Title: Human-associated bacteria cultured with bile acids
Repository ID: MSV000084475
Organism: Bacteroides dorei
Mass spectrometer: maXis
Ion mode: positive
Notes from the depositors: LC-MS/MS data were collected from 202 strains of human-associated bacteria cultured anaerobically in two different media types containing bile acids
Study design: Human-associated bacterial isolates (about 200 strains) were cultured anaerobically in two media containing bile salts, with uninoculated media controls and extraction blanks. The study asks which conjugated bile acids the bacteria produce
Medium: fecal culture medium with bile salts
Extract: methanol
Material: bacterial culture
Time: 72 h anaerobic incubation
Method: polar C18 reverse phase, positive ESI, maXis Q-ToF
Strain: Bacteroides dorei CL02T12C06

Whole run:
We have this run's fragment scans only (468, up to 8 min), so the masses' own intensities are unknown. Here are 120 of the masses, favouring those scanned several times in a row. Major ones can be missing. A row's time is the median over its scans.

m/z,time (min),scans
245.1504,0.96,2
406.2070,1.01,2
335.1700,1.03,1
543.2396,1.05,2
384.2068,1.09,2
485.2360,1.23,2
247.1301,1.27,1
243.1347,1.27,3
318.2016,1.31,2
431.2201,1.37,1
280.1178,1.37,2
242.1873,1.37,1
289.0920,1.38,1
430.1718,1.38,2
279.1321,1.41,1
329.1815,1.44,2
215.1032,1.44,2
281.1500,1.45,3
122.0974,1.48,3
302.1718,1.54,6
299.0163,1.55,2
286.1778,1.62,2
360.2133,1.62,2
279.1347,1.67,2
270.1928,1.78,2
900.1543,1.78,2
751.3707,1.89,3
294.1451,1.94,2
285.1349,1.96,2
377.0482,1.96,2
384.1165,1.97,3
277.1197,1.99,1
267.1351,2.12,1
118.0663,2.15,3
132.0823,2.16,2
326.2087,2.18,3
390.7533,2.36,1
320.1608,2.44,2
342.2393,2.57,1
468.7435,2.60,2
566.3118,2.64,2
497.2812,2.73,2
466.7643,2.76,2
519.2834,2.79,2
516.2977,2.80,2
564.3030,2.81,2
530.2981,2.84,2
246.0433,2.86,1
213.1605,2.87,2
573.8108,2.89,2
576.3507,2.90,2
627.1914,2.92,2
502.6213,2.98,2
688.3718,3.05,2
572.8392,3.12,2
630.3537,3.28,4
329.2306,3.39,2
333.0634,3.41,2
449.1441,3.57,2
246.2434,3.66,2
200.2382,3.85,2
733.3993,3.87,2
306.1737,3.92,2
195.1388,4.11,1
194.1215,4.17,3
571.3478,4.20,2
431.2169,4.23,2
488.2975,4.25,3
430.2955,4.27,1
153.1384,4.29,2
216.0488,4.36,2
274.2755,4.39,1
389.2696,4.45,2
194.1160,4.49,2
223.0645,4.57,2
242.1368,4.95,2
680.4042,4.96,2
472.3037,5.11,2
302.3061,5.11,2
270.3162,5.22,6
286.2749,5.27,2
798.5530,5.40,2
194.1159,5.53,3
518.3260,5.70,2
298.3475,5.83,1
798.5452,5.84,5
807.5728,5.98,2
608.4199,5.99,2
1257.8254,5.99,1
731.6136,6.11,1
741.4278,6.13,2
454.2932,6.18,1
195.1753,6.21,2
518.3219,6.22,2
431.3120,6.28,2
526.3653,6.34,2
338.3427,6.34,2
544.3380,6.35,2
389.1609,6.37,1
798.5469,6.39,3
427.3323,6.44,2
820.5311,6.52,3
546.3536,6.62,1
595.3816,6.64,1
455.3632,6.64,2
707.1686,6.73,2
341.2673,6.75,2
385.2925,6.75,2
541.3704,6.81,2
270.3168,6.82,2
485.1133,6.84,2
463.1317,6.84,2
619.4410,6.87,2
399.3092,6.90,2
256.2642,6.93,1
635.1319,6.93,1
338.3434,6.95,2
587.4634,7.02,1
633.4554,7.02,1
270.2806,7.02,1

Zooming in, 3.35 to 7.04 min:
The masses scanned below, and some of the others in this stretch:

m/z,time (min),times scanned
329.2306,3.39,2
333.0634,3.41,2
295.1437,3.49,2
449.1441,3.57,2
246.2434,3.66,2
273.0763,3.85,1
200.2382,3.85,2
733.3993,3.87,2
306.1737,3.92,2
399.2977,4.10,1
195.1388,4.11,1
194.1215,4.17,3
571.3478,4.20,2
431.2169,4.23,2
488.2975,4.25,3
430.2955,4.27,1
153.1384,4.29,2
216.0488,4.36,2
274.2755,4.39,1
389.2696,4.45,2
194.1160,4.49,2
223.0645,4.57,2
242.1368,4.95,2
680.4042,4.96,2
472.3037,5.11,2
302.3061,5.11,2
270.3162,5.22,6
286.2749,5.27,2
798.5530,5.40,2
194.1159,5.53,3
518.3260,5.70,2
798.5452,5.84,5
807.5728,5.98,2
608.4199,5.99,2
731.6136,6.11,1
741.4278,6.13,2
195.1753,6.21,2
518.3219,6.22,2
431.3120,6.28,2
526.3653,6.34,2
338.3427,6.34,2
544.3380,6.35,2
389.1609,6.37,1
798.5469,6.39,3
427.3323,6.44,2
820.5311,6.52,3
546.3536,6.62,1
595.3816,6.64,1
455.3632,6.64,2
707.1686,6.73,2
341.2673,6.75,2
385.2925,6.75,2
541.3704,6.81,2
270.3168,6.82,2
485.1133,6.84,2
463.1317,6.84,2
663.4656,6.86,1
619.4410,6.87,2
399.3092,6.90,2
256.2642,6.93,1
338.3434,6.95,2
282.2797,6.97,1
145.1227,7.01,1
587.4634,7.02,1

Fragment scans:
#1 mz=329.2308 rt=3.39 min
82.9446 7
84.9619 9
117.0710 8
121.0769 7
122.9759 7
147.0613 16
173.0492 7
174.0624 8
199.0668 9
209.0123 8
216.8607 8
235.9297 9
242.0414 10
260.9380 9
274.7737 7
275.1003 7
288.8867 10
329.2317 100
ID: By mass alone: 121.0769 C7H9N2+, 117.0710 C9H9+.

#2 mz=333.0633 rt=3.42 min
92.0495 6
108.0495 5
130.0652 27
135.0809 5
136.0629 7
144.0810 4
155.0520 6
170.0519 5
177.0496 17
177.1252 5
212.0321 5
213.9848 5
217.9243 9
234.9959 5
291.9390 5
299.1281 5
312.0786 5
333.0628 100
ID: [M+Na]+ of C12H14N4O4S; probably Sulfadimethoxine, COc1cc(NS(=O)(=O)c2ccc(N)cc2)nc(OC)n1 or a near isomer. This ion alone may not settle the call.
Peaks: 92.0495 C6H6N+; 130.0652 C9H8N+; 135.0809 C9H11O+ (loss of C3H3N4NaO3S); 136.0629 C7H8N2O+•; 144.0810 C10H10N+ (loss of C2H4N3NaO4S); 170.0519 C7H10N2OS+•; 177.0496 C9H9N2S+ (loss of C3H5N2NaO4); 212.0321 C10H7NNaO3+ (loss of C2H7N3OS); 333.0628 precursor

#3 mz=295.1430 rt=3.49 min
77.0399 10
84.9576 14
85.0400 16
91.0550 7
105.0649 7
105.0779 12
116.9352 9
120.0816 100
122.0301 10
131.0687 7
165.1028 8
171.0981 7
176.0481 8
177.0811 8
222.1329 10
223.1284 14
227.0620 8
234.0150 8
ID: Likely formula C18H18N2O2 ([M+H]+, ion C18H19N2O2+). This scan alone may not settle the call.
Peaks: 77.0399 C6H5+; 85.0400 C3H5N2O+; 91.0550 C7H7+; 120.0816 C8H10N+ (loss of C10H9NO2); 165.1028 C9H13N2O+ (loss of C9H6O)

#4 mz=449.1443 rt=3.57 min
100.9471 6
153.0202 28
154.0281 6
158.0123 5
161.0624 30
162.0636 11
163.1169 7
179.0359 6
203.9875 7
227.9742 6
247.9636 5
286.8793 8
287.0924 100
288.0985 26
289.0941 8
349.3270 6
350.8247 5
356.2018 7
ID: [M+H]+ of C22H24O10; a weak lead is Isosakuranin, COc1ccc(C2CC(=O)c3c(O)cc(OC4OC(CO)C(O)C(O)C4O)cc3O2)cc1 or something close to it.
Possible structures for C22H24O10 [M+H]+ (probability): Isosakuranin, COc1ccc(C2CC(=O)c3c(O)cc(OC4OC(CO)C(O)C(O)C4O)cc3O2)cc1 0.17; something else 0.83
Peaks: 179.0359 C9H7O4+; 287.0924 C16H15O5+ (loss of C6H10O5)

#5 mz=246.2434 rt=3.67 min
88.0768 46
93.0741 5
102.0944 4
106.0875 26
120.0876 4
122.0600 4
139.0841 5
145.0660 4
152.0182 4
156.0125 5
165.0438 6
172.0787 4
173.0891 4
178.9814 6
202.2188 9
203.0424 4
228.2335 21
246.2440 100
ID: The ion is C14H32NO2+.
Peaks: 88.0768 C4H10NO+ (loss of C10H22O); 106.0875 C4H12NO2+ (loss of C10H20); 202.2188 C12H28NO+ (loss of C2H4O); 228.2335 C14H30NO+ (loss of H2O); 246.2440 precursor

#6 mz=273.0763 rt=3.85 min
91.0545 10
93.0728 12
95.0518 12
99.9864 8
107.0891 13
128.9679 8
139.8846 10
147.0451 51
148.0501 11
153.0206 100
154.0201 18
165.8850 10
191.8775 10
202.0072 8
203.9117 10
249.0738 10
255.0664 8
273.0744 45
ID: Likely formula C15H12O5 ([M+H]+, ion C15H13O5+). Much of the strong signal is not assigned to this ion.

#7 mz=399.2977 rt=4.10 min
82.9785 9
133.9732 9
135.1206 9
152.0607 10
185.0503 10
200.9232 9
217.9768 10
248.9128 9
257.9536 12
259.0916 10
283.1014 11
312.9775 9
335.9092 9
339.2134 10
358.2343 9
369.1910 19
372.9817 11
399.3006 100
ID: Tentative composition C23H40N2NaO2+. This ion alone may not settle the call.

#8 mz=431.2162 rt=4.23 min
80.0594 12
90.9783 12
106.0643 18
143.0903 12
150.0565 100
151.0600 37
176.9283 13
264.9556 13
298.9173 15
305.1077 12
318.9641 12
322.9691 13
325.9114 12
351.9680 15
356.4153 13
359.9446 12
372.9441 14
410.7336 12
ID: Tentative composition C23H31N2O6+. This scan alone may not settle the call. Much of the strong signal is not assigned to this ion.

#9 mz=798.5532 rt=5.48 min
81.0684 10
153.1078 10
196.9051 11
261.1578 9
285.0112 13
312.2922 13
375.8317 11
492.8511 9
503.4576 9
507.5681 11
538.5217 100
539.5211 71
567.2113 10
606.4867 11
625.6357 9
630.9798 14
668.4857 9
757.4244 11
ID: A weak lead: PI-Cer 34:0;O3, C40H80NO12P, [M+H]+. This scan alone may not settle the call.
Peaks: 312.2922 C19H38NO2+; 538.5217 C34H68NO3+; 539.5211 C38H67O+; 606.4867 C33H69NO6P+ (loss of C7H12O6); 668.4857 C34H71NO9P+ (loss of C6H10O3)

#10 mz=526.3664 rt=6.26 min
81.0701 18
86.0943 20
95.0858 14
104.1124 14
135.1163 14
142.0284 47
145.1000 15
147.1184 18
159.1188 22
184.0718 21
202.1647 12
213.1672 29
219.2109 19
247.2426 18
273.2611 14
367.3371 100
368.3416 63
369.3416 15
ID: By mass alone: 147.1184 C11H15+, 95.0858 C7H11+, 81.0701 C6H9+.

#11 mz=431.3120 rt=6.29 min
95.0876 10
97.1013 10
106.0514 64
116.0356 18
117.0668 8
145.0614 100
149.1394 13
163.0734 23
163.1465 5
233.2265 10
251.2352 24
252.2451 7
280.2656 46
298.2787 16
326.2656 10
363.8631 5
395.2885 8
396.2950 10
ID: Tentative composition C22H43N2O6+. This scan alone may not settle the call.
Peaks: 97.1013 C7H13+; 106.0514 C3H8NO3+; 116.0356 C4H6NO3+; 117.0668 C4H9N2O2+; 145.0614 C5H9N2O3+; 233.2265 C17H29+ (loss of C5H14N2O6); 280.2656 C18H34NO+ (loss of C4H9NO5)

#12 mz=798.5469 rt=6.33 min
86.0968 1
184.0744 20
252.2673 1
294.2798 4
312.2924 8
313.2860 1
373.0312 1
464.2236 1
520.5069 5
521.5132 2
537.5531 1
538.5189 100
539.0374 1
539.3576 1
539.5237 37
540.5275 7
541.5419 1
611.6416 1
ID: The ion is C40H81NO12P+.

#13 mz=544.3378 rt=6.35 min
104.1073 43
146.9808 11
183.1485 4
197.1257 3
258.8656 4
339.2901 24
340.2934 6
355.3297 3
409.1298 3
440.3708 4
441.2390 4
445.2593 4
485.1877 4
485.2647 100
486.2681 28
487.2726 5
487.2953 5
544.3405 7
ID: Likely formula C26H52NO7P ([M+Na]+, ion C26H52NNaO7P+).
Peaks: 104.1073 C5H14NO+; 441.2390 C21H39NaO6P+ (loss of C5H13NO); 485.2647 C23H43NaO7P+ (loss of C3H9N); 544.3405 precursor

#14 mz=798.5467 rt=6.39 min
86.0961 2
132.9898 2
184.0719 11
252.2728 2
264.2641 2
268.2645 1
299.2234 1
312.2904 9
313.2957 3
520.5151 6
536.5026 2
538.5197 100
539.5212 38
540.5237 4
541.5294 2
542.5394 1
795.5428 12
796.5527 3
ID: Likely formula C40H80NO12P ([M+H]+, ion C40H81NO12P+).
Peaks: 312.2904 C19H38NO2+; 538.5197 C34H68NO3+

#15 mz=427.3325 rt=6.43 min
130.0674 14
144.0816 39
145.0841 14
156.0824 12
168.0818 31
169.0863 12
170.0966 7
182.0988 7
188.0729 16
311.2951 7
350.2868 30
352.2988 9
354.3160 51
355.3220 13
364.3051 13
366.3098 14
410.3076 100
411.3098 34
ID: Likely formula C27H42N2O2 ([M+H]+, ion C27H43N2O2+).
Possible structures for C27H42N2O2 [M+H]+ (probability): CCCCCCCCCCCCCCCC1NC(C(=O)O)Cc2c1[nH]c1ccccc21 (in silico) 0.21; something else 0.79
Peaks: 144.0816 C10H10N+; 156.0824 C11H10N+; 168.0818 C12H10N+; 170.0966 C12H12N+; 311.2951 C20H39O2+ (loss of C7H4N2); 350.2868 C25H36N+ (loss of C2H7NO2); 354.3160 C25H40N+ (loss of C2H3NO2); 410.3076 C27H40NO2+ (loss of NH3)

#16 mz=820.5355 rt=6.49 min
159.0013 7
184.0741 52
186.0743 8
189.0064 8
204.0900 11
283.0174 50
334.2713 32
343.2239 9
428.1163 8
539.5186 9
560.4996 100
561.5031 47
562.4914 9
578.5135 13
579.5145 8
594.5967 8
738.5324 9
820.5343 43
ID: Probably PI-Cer 34:0;O3, C40H80NO12P, as [M+Na]+. This ion alone may not settle the call.
Peaks: 186.0743 C6H13NNaO4+; 578.5135 C34H69NNaO4+; 820.5343 precursor

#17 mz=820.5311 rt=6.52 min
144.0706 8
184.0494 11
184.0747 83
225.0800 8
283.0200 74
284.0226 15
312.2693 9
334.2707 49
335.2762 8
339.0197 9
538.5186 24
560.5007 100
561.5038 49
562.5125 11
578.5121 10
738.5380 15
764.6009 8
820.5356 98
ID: The ion is C40H80NNaO12P+. Class: Sphingolipids. This ion alone may not settle the call.
Peaks: 283.0200 C6H13NaO9P+; 820.5356 precursor

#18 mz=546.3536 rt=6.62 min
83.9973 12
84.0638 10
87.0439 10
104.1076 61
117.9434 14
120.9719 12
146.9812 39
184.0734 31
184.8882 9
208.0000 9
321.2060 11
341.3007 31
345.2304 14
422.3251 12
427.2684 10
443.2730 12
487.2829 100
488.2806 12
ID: [M+Na]+ of LPC 18:0, C26H54NO7P.
Peaks: 87.0439 C4H7O2+; 104.1076 C5H14NO+; 208.0000 C3H8NNaO6P+; 422.3251 C23H45NNaO4+ (loss of C3H9O3P); 487.2829 C23H45NaO7P+ (loss of C3H9N)

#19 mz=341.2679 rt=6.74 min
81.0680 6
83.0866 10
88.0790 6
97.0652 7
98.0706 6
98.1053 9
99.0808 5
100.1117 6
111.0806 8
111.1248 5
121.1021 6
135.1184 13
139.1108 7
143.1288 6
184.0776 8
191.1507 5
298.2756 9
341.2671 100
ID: By mass alone: 135.1184 C10H15+, 121.1021 C9H13+, 100.1117 C6H14N+, 83.0866 C6H11+.

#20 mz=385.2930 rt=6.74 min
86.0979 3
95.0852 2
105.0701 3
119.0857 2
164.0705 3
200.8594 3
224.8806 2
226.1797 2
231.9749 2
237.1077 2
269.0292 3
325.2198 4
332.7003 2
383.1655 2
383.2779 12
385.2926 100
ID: Likely siloxane background ion. This scan alone may not settle the call.

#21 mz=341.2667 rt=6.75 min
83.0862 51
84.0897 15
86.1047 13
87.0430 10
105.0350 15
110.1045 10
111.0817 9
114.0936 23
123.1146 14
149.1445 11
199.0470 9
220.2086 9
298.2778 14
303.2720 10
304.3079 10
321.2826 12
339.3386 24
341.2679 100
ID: By mass alone: 111.0817 C7H11O+, 83.0862 C6H11+.

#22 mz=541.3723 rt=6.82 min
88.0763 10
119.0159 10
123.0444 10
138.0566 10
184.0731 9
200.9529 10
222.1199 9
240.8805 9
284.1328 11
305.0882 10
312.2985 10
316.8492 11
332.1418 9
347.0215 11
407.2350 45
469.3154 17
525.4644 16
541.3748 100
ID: By mass alone: 138.0566 C7H8NO2+, 88.0763 C4H10NO+.

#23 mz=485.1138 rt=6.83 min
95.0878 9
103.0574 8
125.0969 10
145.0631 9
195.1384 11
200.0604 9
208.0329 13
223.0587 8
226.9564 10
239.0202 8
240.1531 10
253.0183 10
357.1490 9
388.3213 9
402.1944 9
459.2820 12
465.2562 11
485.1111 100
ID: Tentative composition C23H21F3N2NaO3S+. This ion alone may not settle the call.

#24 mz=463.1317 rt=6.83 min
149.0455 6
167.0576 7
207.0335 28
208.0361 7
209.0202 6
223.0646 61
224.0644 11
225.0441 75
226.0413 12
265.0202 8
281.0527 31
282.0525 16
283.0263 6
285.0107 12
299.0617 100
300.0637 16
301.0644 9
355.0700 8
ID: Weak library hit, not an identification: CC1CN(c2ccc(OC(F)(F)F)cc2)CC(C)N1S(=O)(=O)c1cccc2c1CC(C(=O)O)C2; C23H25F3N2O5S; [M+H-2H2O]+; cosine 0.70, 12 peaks.

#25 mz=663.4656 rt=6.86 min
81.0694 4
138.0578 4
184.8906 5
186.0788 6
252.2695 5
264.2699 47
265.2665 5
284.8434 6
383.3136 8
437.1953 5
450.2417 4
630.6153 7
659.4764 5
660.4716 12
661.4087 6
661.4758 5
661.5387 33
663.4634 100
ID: By mass alone: 81.0694 C6H9+.

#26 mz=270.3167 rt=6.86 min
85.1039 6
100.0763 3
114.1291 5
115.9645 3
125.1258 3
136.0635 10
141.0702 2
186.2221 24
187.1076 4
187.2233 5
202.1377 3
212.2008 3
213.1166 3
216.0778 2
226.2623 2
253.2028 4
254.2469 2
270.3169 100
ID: The ion is C18H40N+. This scan alone may not settle the call.

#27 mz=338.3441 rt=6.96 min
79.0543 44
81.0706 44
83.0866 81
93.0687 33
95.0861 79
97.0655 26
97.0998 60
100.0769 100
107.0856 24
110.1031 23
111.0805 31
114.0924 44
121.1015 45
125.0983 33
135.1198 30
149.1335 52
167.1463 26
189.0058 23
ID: By mass alone: 121.1015 C9H13+, 114.0924 C6H12NO+, 107.0856 C8H11+, 100.0769 C5H10NO+, 97.0655 C6H9O+, 95.0861 C7H11+, 83.0866 C6H11+, 81.0706 C6H9+, 79.0543 C6H7+.

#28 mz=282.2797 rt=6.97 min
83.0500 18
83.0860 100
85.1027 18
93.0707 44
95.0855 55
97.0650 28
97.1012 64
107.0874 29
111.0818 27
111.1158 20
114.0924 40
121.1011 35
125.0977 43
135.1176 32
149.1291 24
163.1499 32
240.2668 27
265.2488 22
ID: The ion is C18H36NO+.
Peaks: 83.0500 C5H7O+ (loss of C13H29N); 83.0860 C6H11+ (loss of C12H25NO); 93.0707 C7H9+; 95.0855 C7H11+ (loss of C11H25NO); 97.0650 C6H9O+ (loss of C12H27N); 97.1012 C7H13+ (loss of C11H23NO); 111.0818 C7H11O+ (loss of C11H25N); 114.0924 C6H12NO+ (loss of C12H24); 121.1011 C9H13+; 125.0977 C8H13O+ (loss of C10H23N); 135.1176 C10H15+

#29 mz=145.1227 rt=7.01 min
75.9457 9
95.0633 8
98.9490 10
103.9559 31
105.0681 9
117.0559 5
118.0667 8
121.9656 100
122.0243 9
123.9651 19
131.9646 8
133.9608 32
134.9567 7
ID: Unassigned.

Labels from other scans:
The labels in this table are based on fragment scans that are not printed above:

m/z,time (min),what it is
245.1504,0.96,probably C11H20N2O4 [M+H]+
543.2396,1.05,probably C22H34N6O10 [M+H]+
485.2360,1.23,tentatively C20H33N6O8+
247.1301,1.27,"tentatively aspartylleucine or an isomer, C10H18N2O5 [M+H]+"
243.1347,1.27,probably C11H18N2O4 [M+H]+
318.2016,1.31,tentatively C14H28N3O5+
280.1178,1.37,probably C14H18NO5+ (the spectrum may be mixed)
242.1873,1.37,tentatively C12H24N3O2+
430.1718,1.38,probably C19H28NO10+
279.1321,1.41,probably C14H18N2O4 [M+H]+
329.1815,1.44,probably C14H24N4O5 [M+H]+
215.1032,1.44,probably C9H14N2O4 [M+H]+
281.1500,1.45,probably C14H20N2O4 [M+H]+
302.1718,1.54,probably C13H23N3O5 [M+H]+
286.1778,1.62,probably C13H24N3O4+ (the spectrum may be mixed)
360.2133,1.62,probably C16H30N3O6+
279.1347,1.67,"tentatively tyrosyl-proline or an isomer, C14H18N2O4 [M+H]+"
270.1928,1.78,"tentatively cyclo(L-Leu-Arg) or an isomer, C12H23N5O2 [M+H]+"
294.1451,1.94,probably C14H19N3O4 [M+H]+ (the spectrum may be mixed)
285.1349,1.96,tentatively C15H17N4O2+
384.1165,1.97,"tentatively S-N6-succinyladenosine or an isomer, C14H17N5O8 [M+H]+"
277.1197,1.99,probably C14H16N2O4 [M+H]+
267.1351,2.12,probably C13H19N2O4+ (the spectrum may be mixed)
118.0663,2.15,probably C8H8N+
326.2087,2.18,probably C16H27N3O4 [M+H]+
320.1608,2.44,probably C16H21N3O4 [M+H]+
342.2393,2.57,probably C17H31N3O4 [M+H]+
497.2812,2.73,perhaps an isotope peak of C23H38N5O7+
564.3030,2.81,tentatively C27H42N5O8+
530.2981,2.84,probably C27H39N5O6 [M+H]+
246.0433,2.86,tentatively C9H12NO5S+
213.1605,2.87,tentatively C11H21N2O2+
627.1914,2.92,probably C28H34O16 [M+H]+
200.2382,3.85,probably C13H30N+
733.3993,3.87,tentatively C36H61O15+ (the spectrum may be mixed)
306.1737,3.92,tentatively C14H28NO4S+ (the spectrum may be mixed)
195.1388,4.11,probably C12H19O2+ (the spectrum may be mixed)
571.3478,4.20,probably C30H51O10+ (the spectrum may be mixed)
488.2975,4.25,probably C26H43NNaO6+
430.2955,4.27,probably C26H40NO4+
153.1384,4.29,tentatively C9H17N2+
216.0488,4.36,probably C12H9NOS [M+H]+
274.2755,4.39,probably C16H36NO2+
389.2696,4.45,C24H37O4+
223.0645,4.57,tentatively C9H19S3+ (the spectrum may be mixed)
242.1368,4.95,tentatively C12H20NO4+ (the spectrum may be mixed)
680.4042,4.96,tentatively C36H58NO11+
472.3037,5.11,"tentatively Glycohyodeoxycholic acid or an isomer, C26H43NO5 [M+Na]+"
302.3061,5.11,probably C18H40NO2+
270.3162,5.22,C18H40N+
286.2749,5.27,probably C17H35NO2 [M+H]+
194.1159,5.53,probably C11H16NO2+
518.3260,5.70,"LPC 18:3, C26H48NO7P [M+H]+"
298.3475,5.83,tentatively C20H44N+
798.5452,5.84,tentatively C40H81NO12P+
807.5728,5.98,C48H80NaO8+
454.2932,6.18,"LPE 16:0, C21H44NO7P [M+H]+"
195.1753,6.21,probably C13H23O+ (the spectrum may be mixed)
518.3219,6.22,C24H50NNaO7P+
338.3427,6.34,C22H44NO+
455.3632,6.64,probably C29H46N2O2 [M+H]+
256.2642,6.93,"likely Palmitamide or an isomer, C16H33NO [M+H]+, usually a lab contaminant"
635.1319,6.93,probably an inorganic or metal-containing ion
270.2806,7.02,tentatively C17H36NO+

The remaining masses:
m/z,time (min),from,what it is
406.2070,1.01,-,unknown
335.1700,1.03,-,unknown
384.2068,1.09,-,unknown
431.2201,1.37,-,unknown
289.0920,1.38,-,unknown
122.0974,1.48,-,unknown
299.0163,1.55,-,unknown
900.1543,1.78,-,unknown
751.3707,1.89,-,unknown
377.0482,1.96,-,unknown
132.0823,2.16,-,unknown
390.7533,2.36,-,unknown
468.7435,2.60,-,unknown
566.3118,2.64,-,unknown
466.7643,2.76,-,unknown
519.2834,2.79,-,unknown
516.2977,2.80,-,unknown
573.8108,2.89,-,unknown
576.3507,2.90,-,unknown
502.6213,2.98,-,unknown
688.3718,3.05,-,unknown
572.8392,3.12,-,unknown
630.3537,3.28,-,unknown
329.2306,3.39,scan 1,unknown
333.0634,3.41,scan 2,"likely Sulfadimethoxine or an isomer, C12H14N4O4S [M+Na]+, often an added standard"
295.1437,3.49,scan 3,probably C18H18N2O2 [M+H]+
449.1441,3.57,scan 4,"tentatively Isosakuranin or an isomer, C22H24O10 [M+H]+"
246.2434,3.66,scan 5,C14H32NO2+
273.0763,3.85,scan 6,probably C15H12O5 [M+H]+ (the spectrum may be mixed)
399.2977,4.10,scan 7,tentatively C23H40N2NaO2+
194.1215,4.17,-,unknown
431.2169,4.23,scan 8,tentatively C23H31N2O6+ (the spectrum may be mixed)
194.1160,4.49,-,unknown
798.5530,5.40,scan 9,"tentatively PI-Cer 34:0;O3, C40H80NO12P [M+H]+"
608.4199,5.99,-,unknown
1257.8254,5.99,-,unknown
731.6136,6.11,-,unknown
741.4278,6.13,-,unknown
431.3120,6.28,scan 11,tentatively C22H43N2O6+
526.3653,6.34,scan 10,unknown
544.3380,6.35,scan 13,probably C26H52NO7P [M+Na]+
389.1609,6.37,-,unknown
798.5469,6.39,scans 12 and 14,probably C40H80NO12P [M+H]+
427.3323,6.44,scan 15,probably C27H42N2O2 [M+H]+
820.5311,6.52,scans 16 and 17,"likely PI-Cer 34:0;O3, C40H80NO12P [M+Na]+"
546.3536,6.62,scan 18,"LPC 18:0, C26H54NO7P [M+Na]+"
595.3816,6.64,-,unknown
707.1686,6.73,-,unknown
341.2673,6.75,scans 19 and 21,unknown
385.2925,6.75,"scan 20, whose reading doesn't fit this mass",unknown
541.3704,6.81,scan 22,unknown
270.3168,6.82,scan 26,probably C18H40N+
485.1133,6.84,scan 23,tentatively C23H21F3N2NaO3S+
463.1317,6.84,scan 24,unknown
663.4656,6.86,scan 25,unknown
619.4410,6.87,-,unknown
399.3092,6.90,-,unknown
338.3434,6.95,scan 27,unknown
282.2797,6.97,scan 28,C18H36NO+
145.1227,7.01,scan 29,unknown
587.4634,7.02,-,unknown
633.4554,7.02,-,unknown